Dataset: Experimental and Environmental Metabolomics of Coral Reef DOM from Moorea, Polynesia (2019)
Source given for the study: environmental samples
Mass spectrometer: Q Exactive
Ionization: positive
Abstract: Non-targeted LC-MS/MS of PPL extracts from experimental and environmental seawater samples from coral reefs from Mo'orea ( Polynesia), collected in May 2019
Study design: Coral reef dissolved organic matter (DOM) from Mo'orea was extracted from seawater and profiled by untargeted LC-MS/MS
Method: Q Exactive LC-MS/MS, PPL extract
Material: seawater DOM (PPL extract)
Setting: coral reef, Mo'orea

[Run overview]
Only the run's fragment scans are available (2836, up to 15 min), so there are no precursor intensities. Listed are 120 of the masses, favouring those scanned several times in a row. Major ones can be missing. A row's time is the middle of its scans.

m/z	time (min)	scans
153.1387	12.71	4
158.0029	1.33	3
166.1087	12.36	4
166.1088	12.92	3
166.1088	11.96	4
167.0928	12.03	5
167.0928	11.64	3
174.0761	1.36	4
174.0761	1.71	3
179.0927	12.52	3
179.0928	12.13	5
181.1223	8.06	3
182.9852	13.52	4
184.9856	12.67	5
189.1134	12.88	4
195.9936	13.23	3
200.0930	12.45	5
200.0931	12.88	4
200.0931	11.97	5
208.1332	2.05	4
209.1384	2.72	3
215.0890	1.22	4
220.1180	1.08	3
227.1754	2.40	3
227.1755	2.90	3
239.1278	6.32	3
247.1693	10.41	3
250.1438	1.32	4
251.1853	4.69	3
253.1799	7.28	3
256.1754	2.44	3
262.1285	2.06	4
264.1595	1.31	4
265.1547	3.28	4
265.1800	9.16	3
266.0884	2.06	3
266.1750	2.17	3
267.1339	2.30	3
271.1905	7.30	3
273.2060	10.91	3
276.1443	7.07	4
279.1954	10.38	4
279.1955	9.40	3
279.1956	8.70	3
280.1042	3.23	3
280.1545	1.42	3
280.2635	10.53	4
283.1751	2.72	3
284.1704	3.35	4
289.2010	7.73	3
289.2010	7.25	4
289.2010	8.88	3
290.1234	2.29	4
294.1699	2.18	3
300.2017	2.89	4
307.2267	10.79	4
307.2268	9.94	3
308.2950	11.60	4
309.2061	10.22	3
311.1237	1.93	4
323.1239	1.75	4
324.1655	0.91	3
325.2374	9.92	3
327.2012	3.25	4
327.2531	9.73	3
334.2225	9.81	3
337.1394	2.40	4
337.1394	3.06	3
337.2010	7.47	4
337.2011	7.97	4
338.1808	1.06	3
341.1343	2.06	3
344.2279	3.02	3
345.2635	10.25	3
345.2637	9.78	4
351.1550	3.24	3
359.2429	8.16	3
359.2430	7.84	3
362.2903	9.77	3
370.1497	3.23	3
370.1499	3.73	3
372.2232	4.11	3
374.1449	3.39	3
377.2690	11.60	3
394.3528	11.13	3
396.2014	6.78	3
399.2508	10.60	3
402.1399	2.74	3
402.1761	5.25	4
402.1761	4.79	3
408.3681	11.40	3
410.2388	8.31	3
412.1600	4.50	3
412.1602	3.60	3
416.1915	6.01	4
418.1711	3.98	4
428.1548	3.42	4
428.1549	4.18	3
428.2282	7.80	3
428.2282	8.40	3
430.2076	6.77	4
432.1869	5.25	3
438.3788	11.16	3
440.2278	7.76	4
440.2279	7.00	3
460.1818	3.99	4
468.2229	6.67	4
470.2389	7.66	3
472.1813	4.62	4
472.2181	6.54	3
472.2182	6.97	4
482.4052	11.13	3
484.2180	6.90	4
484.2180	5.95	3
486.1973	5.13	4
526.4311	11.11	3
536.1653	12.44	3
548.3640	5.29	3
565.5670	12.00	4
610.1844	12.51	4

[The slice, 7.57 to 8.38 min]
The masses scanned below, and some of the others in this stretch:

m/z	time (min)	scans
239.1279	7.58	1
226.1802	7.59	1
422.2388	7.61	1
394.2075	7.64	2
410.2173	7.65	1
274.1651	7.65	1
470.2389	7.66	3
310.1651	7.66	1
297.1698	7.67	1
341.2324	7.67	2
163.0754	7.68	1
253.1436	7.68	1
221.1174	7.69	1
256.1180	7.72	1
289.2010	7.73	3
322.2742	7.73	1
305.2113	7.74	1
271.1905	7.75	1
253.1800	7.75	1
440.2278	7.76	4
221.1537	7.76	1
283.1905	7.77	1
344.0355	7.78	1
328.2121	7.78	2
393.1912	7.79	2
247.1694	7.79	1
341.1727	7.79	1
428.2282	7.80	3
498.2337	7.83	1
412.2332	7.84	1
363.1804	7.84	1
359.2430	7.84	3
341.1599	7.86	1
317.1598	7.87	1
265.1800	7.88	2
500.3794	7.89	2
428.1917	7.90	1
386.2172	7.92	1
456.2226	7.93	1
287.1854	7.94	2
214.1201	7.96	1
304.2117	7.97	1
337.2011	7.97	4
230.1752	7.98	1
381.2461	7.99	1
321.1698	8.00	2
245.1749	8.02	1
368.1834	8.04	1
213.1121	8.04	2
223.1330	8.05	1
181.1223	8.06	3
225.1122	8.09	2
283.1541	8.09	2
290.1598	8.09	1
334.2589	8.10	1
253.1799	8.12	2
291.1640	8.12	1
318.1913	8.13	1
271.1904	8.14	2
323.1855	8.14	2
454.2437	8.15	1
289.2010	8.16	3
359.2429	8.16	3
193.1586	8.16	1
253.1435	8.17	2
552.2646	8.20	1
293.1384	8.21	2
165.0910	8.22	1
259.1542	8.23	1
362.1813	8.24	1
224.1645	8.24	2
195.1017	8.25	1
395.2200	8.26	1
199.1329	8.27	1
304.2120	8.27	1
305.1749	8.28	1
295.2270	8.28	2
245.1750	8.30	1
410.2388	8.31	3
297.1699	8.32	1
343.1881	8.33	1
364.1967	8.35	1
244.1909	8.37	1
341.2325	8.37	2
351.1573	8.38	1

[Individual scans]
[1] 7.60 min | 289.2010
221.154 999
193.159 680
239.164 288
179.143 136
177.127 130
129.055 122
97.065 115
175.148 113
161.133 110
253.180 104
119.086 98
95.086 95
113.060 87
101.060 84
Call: Ion C15H29O5+, likely [M+H]+ of C15H28O5; structure open.
Peaks:
  95.086 C7H11+
  97.065 C6H9O+
  101.060 C5H9O2+
  113.060 C6H9O2+
  119.086 C9H11+
  129.055 C6H9O3+
  161.133 C12H17+
  175.148 C13H19+
  177.127 C12H17O+
  179.143 C12H19O+
  193.159 C13H21O+
  221.154 C14H21O2+
  239.164 C14H23O3+
  253.180 C15H25O3+ (loss of 2 H2O)

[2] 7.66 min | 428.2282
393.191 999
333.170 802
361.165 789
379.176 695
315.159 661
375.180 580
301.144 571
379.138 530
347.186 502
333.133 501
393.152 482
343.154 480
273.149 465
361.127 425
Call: Ion C21H34NO8+, likely [M+NH4]+ of C21H30O8; structure open.
Peaks:
  301.144 C18H21O4+
  315.159 C19H23O4+
  333.133 C18H21O6+
  333.170 C19H25O5+
  343.154 C20H23O5+
  347.186 C20H27O5+
  361.165 C20H25O6+
  375.180 C21H27O6+ (loss of 2 H2O + NH3)
  379.176 C20H27O7+
  393.191 C21H29O7+ (loss of H2O + NH3)

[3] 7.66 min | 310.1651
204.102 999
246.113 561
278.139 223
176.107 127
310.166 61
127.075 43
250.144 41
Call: The ion is C16H24NO5+.
Peaks:
  127.075 C7H11O2+
  176.107 C11H14NO+
  204.102 C12H14NO2+
  246.113 C14H16NO3+
  250.144 C14H20NO3+ (loss of C2H4O2)
  278.139 C15H20NO4+ (loss of CH4O)
  310.166 C16H24NO5+ (precursor)

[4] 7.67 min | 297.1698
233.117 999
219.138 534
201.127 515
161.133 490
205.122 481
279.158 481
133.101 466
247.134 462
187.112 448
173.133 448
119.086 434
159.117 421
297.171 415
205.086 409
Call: Ion C16H25O5+, likely [M+H]+ of C16H24O5; structure open.
Peaks:
  119.086 C9H11+
  133.101 C10H13+
  159.117 C12H15+
  161.133 C12H17+
  173.133 C13H17+
  187.112 C13H15O+
  201.127 C14H17O+
  205.122 C13H17O2+ (loss of C3H8O3)
  219.138 C14H19O2+ (loss of C2H6O3)
  233.117 C14H17O3+
  247.134 C15H19O3+
  297.171 C16H25O5+ (precursor)

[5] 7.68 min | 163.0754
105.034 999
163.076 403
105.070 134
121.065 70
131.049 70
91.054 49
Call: The ion is C10H11O2+.
Peaks:
  91.054 C7H7+ (loss of C3H4O2)
  105.034 C7H5O+ (loss of C3H6O)
  105.070 C8H9+ (loss of C2H2O2)
  121.065 C8H9O+ (loss of C2H2O)
  131.049 C9H7O+ (loss of CH4O)
  163.076 C10H11O2+ (precursor)

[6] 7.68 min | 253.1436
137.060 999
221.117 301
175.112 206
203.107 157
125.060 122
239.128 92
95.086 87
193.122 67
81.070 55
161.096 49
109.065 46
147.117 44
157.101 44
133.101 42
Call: Ion C14H21O4+, likely [M+H]+ of C14H20O4; structure open.
Peaks:
  81.070 C6H9+
  95.086 C7H11+
  109.065 C7H9O+
  125.060 C7H9O2+
  133.101 C10H13+
  137.060 C8H9O2+
  147.117 C11H15+
  157.101 C12H13+
  161.096 C11H13O+ (loss of C3H8O3)
  175.112 C12H15O+ (loss of C2H6O3)
  193.122 C12H17O2+ (loss of C2H4O2)
  203.107 C13H15O2+
  221.117 C13H17O3+ (loss of CH4O)
  239.128 C13H19O4+ (loss of CH2)

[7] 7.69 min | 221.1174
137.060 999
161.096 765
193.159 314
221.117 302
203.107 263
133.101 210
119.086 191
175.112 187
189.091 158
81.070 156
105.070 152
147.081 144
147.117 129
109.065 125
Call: The ion is C13H17O3+.
Peaks:
  81.070 C6H9+
  105.070 C8H9+
  109.065 C7H9O+
  119.086 C9H11+
  133.101 C10H13+ (loss of C3H4O3)
  137.060 C8H9O2+ (loss of C5H8O)
  147.081 C10H11O+ (loss of C3H6O2)
  147.117 C11H15+ (loss of C2H2O3)
  161.096 C11H13O+ (loss of C2H4O2)
  175.112 C12H15O+ (loss of CH2O2)
  189.091 C12H13O2+ (loss of CH4O)
  203.107 C13H15O2+ (loss of H2O)
  221.117 C13H17O3+ (precursor)

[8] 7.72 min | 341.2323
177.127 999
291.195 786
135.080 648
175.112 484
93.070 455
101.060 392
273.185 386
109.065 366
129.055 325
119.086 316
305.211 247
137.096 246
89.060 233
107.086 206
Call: The ion is C19H33O5+. Another ion of the same compound would help confirm this.
Peaks:
  93.070 C7H9+
  101.060 C5H9O2+
  107.086 C8H11+
  109.065 C7H9O+
  119.086 C9H11+
  129.055 C6H9O3+
  135.080 C9H11O+
  137.096 C9H13O+
  175.112 C12H15O+
  177.127 C12H17O+
  273.185 C18H25O2+
  291.195 C18H27O3+
  305.211 C19H29O3+ (loss of 2 H2O)

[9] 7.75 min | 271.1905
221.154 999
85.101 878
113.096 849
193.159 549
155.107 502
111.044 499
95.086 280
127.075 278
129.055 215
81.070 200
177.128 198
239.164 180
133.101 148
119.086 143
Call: Elutes with scan 1, and the two masses fit one molecule, C15H28O5, as [M+H]+ there and [M+H-H2O]+ here. The ion is then C15H27O4+.
Peaks:
  81.070 C6H9+
  85.101 C6H13+
  95.086 C7H11+
  111.044 C6H7O2+
  113.096 C7H13O+
  119.086 C9H11+
  127.075 C7H11O2+
  129.055 C6H9O3+
  133.101 C10H13+
  155.107 C9H15O2+
  177.128 C12H17O+
  193.159 C13H21O+ (loss of C2H6O3)
  221.154 C14H21O2+
  239.164 C14H23O3+ (loss of CH4O)

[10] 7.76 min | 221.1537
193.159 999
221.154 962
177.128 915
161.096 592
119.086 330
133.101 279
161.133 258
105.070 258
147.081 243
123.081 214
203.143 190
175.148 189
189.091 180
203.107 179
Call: The ion is C14H21O2+.
Peaks:
  105.070 C8H9+
  119.086 C9H11+
  123.081 C8H11O+ (loss of C6H10O)
  133.101 C10H13+ (loss of C4H8O2)
  147.081 C10H11O+ (loss of C4H10O)
  161.096 C11H13O+ (loss of C3H8O)
  161.133 C12H17+ (loss of C2H4O2)
  175.148 C13H19+ (loss of CH2O2)
  177.128 C12H17O+ (loss of C2H4O)
  193.159 C13H21O+ (loss of CO)
  203.143 C14H19O+ (loss of H2O)
  221.154 C14H21O2+ (precursor)

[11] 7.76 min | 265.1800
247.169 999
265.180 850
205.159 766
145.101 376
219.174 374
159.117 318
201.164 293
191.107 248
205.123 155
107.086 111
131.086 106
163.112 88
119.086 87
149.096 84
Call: The ion is C16H25O3+.
Peaks:
  107.086 C8H11+
  119.086 C9H11+
  131.086 C10H11+
  145.101 C11H13+
  149.096 C10H13O+
  159.117 C12H15+
  163.112 C11H15O+
  191.107 C12H15O2+ (loss of C4H10O)
  201.164 C15H21+ (loss of CH2O2 + H2O)
  205.123 C13H17O2+ (loss of C3H8O)
  205.159 C14H21O+ (loss of C2H4O2)
  219.174 C15H23O+ (loss of CH2O2)
  247.169 C16H23O2+ (loss of H2O)
  265.180 C16H25O3+ (precursor)

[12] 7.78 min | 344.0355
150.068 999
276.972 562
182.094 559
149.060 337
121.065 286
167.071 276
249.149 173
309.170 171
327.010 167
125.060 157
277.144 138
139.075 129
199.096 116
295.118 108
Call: Formula candidates: C14H15ClNO5S+ 0.43. Neutral losses: NH3 to 327.010. Small ions: 139.075 C8H11O2+, 125.060 C7H9O2+, 121.065 C8H9O+.

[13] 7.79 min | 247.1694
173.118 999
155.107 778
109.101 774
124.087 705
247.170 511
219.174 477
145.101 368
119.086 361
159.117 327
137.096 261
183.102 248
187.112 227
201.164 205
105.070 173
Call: The ion is C16H23O2+.
Peaks:
  105.070 C8H9+
  109.101 C8H13+
  119.086 C9H11+
  137.096 C9H13O+
  145.101 C11H13+
  155.107 C9H15O2+ (loss of C7H8)
  159.117 C12H15+ (loss of C4H8O2)
  187.112 C13H15O+ (loss of C3H8O)
  201.164 C15H21+ (loss of CH2O2)
  219.174 C15H23O+ (loss of CO)
  247.170 C16H23O2+ (precursor)

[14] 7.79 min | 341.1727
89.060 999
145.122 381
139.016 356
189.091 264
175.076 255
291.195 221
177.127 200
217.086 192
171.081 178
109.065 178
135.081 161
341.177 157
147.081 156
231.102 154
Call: Tentative composition C14H30O7P+. This scan alone may not settle the call.
Peaks:
  89.060 C4H9O2+
  109.065 C7H9O+
  135.081 C9H11O+
  139.016 C3H8O4P+
  145.122 C8H17O2+
  147.081 C10H11O+
  171.081 C12H11O+
  175.076 C11H11O2+
  177.127 C12H17O+
  189.091 C12H13O2+

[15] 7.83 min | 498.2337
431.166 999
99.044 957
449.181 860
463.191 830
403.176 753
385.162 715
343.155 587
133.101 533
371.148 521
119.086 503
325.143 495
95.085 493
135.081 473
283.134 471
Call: Ion C24H36NO10+, likely [M+NH4]+ of C24H32O10; structure open.
Peaks:
  95.085 C7H11+
  99.044 C5H7O2+
  119.086 C9H11+
  133.101 C10H13+
  135.081 C9H11O+
  371.148 C21H23O6+
  403.176 C22H27O7+
  449.181 C23H29O9+

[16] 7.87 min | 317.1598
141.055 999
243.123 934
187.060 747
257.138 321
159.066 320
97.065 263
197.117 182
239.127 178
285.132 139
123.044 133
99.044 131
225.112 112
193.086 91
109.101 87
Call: Ion C15H25O7+, likely [M+H]+ of C15H24O7; structure open.
Peaks:
  97.065 C6H9O+
  99.044 C5H7O2+
  109.101 C8H13+
  123.044 C7H7O2+
  141.055 C7H9O3+
  159.066 C7H11O4+
  187.060 C8H11O5+
  197.117 C11H17O3+
  225.112 C12H17O4+ (loss of C3H8O3)
  243.123 C12H19O5+ (loss of C3H6O2)
  257.138 C13H21O5+ (loss of C2H4O2)

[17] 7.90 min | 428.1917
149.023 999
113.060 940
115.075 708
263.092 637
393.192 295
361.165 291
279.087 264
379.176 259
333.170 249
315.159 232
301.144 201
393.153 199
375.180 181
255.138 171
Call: Tentative composition C20H30NO9+.
Peaks:
  113.060 C6H9O2+
  115.075 C6H11O2+
  149.023 C8H5O3+
  255.138 C17H19O2+
  263.092 C14H15O5+
  279.087 C14H15O6+
  301.144 C18H21O4+
  315.159 C19H23O4+
  333.170 C19H25O5+ (loss of CH5NO4)

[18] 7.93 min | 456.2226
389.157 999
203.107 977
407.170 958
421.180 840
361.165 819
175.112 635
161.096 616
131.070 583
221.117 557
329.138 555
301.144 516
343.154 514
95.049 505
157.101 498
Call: The ion is C22H34NO9+.
Peaks:
  95.049 C6H7O+
  131.070 C6H11O3+
  157.101 C12H13+
  161.096 C11H13O+
  175.112 C12H15O+
  203.107 C13H15O2+
  221.117 C13H17O3+
  329.138 C19H21O5+
  343.154 C20H23O5+
  361.165 C20H25O6+
  407.170 C21H27O8+

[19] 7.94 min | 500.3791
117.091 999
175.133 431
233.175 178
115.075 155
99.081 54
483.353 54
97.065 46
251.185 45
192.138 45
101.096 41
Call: [M+NH4]+ of C24H50O9, probably PPG (8), CC(O)COC(C)COC(C)COC(C)COC(C)COC(C)COC(C)COC(C)CO.
Peaks:
  97.065 C6H9O+
  99.081 C6H11O+
  101.096 C6H13O+
  115.075 C6H11O2+
  117.091 C6H13O2+
  175.133 C9H19O3+
  192.138 C12H18NO+
  233.175 C12H25O4+
  251.185 C12H27O5+
  483.353 C24H51O9+ (loss of NH3)
Possible structures for C24H50O9 [M+NH4]+ (probability):
  PPG (8), CC(O)COC(C)COC(C)COC(C)COC(C)COC(C)COC(C)COC(C)CO (0.76)
  OCCCOCCCOCCCOCCCOCCCOCCCOCCCOCCCO (0.05)
  CC(O)COC(C)COC(C)COC(C)COCC(C)OCC(C)OCC(C)OCC(C)O (0.04)
  something else (0.15)

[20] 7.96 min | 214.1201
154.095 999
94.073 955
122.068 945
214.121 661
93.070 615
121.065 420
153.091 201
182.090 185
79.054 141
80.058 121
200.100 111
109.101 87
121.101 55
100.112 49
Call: Tentative composition C12H17NNaO+. This scan alone may not settle the call. Much of the strong signal is not assigned to this ion.

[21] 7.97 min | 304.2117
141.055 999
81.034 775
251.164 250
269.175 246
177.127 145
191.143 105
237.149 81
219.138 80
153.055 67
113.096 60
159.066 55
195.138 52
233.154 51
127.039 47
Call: Ion C15H30NO5+, likely [M+NH4]+ of C15H26O5; structure open. This scan alone may not settle the call.
Peaks:
  81.034 C5H5O+
  113.096 C7H13O+
  127.039 C6H7O3+
  141.055 C7H9O3+
  153.055 C8H9O3+
  159.066 C7H11O4+
  177.127 C12H17O+
  191.143 C13H19O+
  195.138 C12H19O2+
  219.138 C14H19O2+
  233.154 C15H21O2+
  237.149 C14H21O3+
  251.164 C15H23O3+ (loss of 2 H2O + NH3)
  269.175 C15H25O4+ (loss of H2O + NH3)

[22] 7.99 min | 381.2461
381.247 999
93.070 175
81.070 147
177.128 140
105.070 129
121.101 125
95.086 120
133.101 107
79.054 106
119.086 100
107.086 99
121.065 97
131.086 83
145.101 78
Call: Formula candidates: C22H37O3S+ 0.50. Assuming C22H37O3S+: assigned product ions: 177.128 C12H17O+, 145.101 C11H13+, 133.101 C10H13+, 131.086 C10H11+, 121.101 C9H13+, 121.065 C8H9O+, 119.086 C9H11+, 107.086 C8H11+, 105.070 C8H9+, 95.086 C7H11+, 93.070 C7H9+, 81.070 C6H9+, 79.054 C6H7+.

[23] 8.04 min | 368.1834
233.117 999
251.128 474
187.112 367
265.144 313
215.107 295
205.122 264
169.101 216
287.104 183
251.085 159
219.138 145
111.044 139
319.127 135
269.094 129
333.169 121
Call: Probably not a sample metabolite as such: calcium adduct ion, CaC14H31N3O4Na+.

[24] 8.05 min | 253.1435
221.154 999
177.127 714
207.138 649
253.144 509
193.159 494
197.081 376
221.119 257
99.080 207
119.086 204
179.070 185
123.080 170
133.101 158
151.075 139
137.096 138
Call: Ion C14H21O4+, likely [M+H]+ of C14H20O4; structure open.
Peaks:
  99.080 C6H11O+
  119.086 C9H11+
  123.080 C8H11O+
  133.101 C10H13+
  137.096 C9H13O+
  151.075 C9H11O2+
  177.127 C12H17O+ (loss of C2H4O3)
  179.070 C10H11O3+ (loss of C4H10O)
  197.081 C10H13O4+ (loss of C4H8)
  207.138 C13H19O2+ (loss of CH2O2)
  253.144 C14H21O4+ (precursor)

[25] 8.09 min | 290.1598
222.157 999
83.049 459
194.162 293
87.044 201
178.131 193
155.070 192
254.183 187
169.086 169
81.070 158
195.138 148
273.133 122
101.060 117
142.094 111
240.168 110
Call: Ion C13H24NO6+, likely [M+NH4]+ of C13H20O6; structure open. Much of the strong signal is not assigned to this ion.

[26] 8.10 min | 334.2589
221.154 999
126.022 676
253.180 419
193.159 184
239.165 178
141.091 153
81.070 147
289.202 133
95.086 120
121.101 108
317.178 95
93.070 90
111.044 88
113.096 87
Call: Ion C17H36NO5+, likely [M+NH4]+ of C17H32O5; structure open.
Peaks:
  81.070 C6H9+
  93.070 C7H9+
  95.086 C7H11+
  111.044 C6H7O2+
  113.096 C7H13O+
  121.101 C9H13+
  141.091 C8H13O2+
  221.154 C14H21O2+
  239.165 C14H23O3+
  253.180 C15H25O3+
  289.202 C15H29O5+ (loss of C2H7N)

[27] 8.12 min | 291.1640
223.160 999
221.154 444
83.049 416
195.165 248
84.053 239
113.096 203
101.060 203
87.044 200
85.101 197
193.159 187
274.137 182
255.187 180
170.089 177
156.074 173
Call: Neutral losses: NH3 to 274.137, HCl to 255.187. Small ions: 113.096 C7H13O+, 101.060 C5H9O2+, 87.044 C4H7O2+, 85.101 C6H13+, 83.049 C5H7O+.

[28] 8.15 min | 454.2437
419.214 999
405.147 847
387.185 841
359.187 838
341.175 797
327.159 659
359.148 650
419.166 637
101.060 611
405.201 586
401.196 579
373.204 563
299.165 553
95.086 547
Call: The ion is C23H36NO8+.
Peaks:
  95.086 C7H11+
  101.060 C5H9O2+
  327.159 C20H23O4+
  341.175 C21H25O4+
  359.148 C20H23O6+
  401.196 C23H29O6+ (loss of 2 H2O + NH3)

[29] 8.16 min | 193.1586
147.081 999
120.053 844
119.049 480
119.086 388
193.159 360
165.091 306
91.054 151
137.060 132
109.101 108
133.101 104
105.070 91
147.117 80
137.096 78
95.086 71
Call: The ion is C13H21O+. This scan alone may not settle the call. Much of the strong signal is not assigned to this ion.

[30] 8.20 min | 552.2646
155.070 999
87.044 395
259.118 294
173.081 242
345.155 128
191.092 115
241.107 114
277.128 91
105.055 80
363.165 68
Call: [M+NH4]+ of C24H38O13, probably CC(O)CC(=O)OC(C)CC(=O)OC(C)CC(=O)OC(C)CC(=O)OC(C)CC(=O)OC(C)CC(=O)O. Likely class: Carboxylic acids and derivatives.
Peaks:
  87.044 C4H7O2+
  105.055 C4H9O3+
  155.070 C8H11O3+
  173.081 C8H13O4+
  191.092 C8H15O5+
  241.107 C12H17O5+
  259.118 C12H19O6+
  277.128 C12H21O7+
  345.155 C16H25O8+
  363.165 C16H27O9+
Possible structures for C24H38O13 [M+NH4]+ (probability):
  CC(O)CC(=O)OC(C)CC(=O)OC(C)CC(=O)OC(C)CC(=O)OC(C)CC(=O)OC(C)CC(=O)O (0.76)
  something else (0.24)

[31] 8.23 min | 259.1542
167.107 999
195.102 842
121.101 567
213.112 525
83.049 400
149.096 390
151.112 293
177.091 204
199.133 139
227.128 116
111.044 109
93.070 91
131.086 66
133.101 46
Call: Tentatively dimethyl 4-oxoundecanedioate, COC(=O)CCCCCCC(=O)CCC(=O)OC or a related isomer (C13H22O5, [M+H]+).
Peaks:
  83.049 C5H7O+
  93.070 C7H9+
  111.044 C6H7O2+
  121.101 C9H13+
  131.086 C10H11+
  133.101 C10H13+
  149.096 C10H13O+
  151.112 C10H15O+
  167.107 C10H15O2+ (loss of C3H8O3)
  177.091 C11H13O2+
  195.102 C11H15O3+
  199.133 C11H19O3+ (loss of C2H4O2)
  213.112 C11H17O4+ (loss of C2H6O)
  227.128 C12H19O4+ (loss of CH4O)
Possible structures for C13H22O5 [M+H]+ (probability):
  dimethyl 4-oxoundecanedioate, COC(=O)CCCCCCC(=O)CCC(=O)OC (0.14)
  something else (0.86)

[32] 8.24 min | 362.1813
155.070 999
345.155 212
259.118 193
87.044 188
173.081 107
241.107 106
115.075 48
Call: Tentatively CC1CC(=O)OC(C)CC(=O)OC(C)CC(=O)OC(C)CC(=O)O1 (C16H24O8, [M+NH4]+).
Peaks:
  87.044 C4H7O2+
  115.075 C6H11O2+
  155.070 C8H11O3+
  173.081 C8H13O4+
  241.107 C12H17O5+
  259.118 C12H19O6+
  345.155 C16H25O8+ (loss of NH3)
Possible structures for C16H24O8 [M+NH4]+ (probability):
  CC1CC(=O)OC(C)CC(=O)OC(C)CC(=O)OC(C)CC(=O)O1 (0.53)
  something else (0.47)

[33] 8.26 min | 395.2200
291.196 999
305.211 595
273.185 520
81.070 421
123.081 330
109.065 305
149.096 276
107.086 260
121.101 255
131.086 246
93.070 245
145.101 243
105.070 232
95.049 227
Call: Small ions: 149.096 C10H13O+, 145.101 C11H13+, 131.086 C10H11+, 123.081 C8H11O+, 121.101 C9H13+, 109.065 C7H9O+, 107.086 C8H11+, 105.070 C8H9+, 95.049 C6H7O+, 93.070 C7H9+, 81.070 C6H9+.

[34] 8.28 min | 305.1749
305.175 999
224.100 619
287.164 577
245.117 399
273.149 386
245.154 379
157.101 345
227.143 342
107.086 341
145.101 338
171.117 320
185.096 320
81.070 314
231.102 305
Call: The ion is C18H25O4+.
Peaks:
  81.070 C6H9+
  107.086 C8H11+
  145.101 C11H13+
  157.101 C12H13+
  171.117 C13H15+
  185.096 C13H13O+
  227.143 C16H19O+ (loss of C2H6O3)
  231.102 C14H15O3+ (loss of C4H10O)
  245.117 C15H17O3+ (loss of C3H8O)
  245.154 C16H21O2+ (loss of C2H4O2)
  273.149 C17H21O3+ (loss of CH4O)
  287.164 C18H23O3+ (loss of H2O)
  305.175 C18H25O4+ (precursor)

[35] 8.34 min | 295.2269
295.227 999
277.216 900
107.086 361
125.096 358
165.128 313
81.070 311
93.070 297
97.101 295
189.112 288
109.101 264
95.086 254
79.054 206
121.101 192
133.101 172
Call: The ion is C18H31O3+.
Peaks:
  79.054 C6H7+
  81.070 C6H9+
  93.070 C7H9+
  95.086 C7H11+
  97.101 C7H13+
  107.086 C8H11+
  109.101 C8H13+
  121.101 C9H13+
  125.096 C8H13O+
  133.101 C10H13+
  165.128 C11H17O+
  277.216 C18H29O2+ (loss of H2O)
  295.227 C18H31O3+ (precursor)

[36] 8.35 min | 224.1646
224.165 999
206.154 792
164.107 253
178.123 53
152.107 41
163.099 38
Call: Ion C13H22NO2+, likely [M+H]+ of C13H21NO2; structure open.
Peaks:
  152.107 C9H14NO+ (loss of C4H8O)
  164.107 C10H14NO+ (loss of C3H8O)
  178.123 C11H16NO+ (loss of C2H6O)
  206.154 C13H20NO+ (loss of H2O)
  224.165 C13H22NO2+ (precursor)

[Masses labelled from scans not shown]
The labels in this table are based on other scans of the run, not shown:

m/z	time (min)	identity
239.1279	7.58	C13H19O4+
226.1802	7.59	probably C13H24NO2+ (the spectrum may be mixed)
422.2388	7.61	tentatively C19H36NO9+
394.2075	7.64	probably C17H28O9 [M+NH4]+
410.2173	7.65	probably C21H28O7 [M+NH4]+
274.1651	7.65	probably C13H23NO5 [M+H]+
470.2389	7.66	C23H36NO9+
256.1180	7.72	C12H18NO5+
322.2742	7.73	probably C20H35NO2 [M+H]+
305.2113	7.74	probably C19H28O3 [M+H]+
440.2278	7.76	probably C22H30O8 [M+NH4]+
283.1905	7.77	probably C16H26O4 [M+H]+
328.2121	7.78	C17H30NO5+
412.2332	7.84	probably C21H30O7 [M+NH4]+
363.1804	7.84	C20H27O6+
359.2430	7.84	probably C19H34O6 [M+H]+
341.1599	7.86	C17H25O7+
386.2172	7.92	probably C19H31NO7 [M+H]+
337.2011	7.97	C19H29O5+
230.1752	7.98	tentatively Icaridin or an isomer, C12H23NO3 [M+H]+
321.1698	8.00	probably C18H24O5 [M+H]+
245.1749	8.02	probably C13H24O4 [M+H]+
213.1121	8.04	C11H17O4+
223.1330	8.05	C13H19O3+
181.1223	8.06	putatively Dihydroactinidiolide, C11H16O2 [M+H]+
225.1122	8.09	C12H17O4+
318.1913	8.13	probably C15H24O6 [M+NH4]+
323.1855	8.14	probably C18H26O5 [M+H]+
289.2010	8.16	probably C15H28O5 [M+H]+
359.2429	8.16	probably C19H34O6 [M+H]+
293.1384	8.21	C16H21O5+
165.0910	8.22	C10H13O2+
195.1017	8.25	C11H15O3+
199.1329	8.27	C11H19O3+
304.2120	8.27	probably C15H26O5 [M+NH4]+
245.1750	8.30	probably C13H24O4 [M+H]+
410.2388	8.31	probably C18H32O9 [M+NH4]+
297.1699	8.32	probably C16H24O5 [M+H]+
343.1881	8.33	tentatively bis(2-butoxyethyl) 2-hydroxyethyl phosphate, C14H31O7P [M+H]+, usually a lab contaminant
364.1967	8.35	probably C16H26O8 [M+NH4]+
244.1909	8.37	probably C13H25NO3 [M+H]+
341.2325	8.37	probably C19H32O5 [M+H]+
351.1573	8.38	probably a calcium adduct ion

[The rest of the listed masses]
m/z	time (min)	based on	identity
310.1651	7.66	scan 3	C16H24NO5+
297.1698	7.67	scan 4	probably C16H24O5 [M+H]+
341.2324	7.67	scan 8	probably C19H33O5+
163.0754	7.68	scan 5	C10H11O2+
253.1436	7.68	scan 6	probably C14H20O4 [M+H]+
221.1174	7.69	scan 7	C13H17O3+
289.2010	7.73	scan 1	probably C15H28O5 [M+H]+
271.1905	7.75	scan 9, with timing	probably [M+H-H2O]+ of the molecule that gives 289.2010 (C15H28O5)
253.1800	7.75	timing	probably [M+H-2H2O]+ of the molecule that gives 289.2010 (C15H28O5)
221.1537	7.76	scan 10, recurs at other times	C14H21O2+ (perhaps background, or a peak's tail)
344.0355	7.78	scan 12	no label
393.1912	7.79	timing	probably [M+H-H2O]+ of the molecule that gives 428.2282 (C21H30O8)
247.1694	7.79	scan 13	C16H23O2+
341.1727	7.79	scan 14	tentatively C14H30O7P+
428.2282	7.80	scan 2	probably C21H30O8 [M+NH4]+
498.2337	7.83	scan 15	probably C24H32O10 [M+NH4]+
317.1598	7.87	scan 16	probably C15H24O7 [M+H]+
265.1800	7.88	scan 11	C16H25O3+
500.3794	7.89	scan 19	likely PPG (8), C24H50O9 [M+NH4]+, usually a lab contaminant
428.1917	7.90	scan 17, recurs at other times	tentatively C20H30NO9+ (perhaps background, or a peak's tail)
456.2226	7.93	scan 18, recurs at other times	C22H34NO9+ (perhaps background, or a peak's tail)
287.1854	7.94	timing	probably [M+H]+ of the molecule that gives 304.2117 (C15H26O5)
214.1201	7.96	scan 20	tentatively C12H17NNaO+ (the spectrum may be mixed)
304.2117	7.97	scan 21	probably C15H26O5 [M+NH4]+
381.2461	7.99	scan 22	no label
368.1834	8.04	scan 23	probably a calcium adduct ion
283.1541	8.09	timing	probably [M+H-H2O]+ of the molecule that gives 318.1913 (C15H24O6)
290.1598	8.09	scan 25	probably C13H20O6 [M+NH4]+ (the spectrum may be mixed)
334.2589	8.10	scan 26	probably C17H32O5 [M+NH4]+
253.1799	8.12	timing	probably [M+H-2H2O]+ of the molecule that gives 289.2010 (C15H28O5)
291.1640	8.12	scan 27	no label
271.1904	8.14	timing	probably [M+H-H2O]+ of the molecule that gives 289.2010 (C15H28O5)
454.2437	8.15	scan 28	C23H36NO8+
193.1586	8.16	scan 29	probably C13H21O+ (the spectrum may be mixed)
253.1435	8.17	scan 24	probably C14H20O4 [M+H]+
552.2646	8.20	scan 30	likely CC(O)CC(=O)OC(C)CC(=O)OC(C)CC(=O)OC(C)CC(=O)OC(C)CC(=O)OC(C)CC(=O)O, C24H38O13 [M+NH4]+, usually a lab contaminant
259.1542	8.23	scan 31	tentatively dimethyl 4-oxoundecanedioate or an isomer, C13H22O5 [M+H]+
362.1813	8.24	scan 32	tentatively CC1CC(=O)OC(C)CC(=O)OC(C)CC(=O)OC(C)CC(=O)O1, C16H24O8 [M+NH4]+
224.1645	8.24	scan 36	probably C13H21NO2 [M+H]+
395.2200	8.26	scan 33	no label
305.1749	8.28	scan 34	C18H25O4+
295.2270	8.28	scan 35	C18H31O3+

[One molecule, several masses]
- At 7.73 min, 3 masses probably come from one molecule, C15H28O5: 289.2010 [M+H]+, 271.1905 [M+H-H2O]+ and 253.1800 [M+H-2H2O]+.
- At 7.80 min, 2 masses probably come from one molecule, C21H30O8: 428.2282 [M+NH4]+ and 393.1912 [M+H-H2O]+.
- At 7.97 min, 2 masses probably come from one molecule, C15H26O5: 304.2117 [M+NH4]+ and 287.1854 [M+H]+.
- At 8.13 min, 2 masses probably come from one molecule, C15H24O6: 318.1913 [M+NH4]+ and 283.1541 [M+H-H2O]+.
- At 8.16 min, 3 masses probably come from one molecule, C15H28O5: 289.2010 [M+H]+, 271.1904 [M+H-H2O]+ and 253.1799 [M+H-2H2O]+.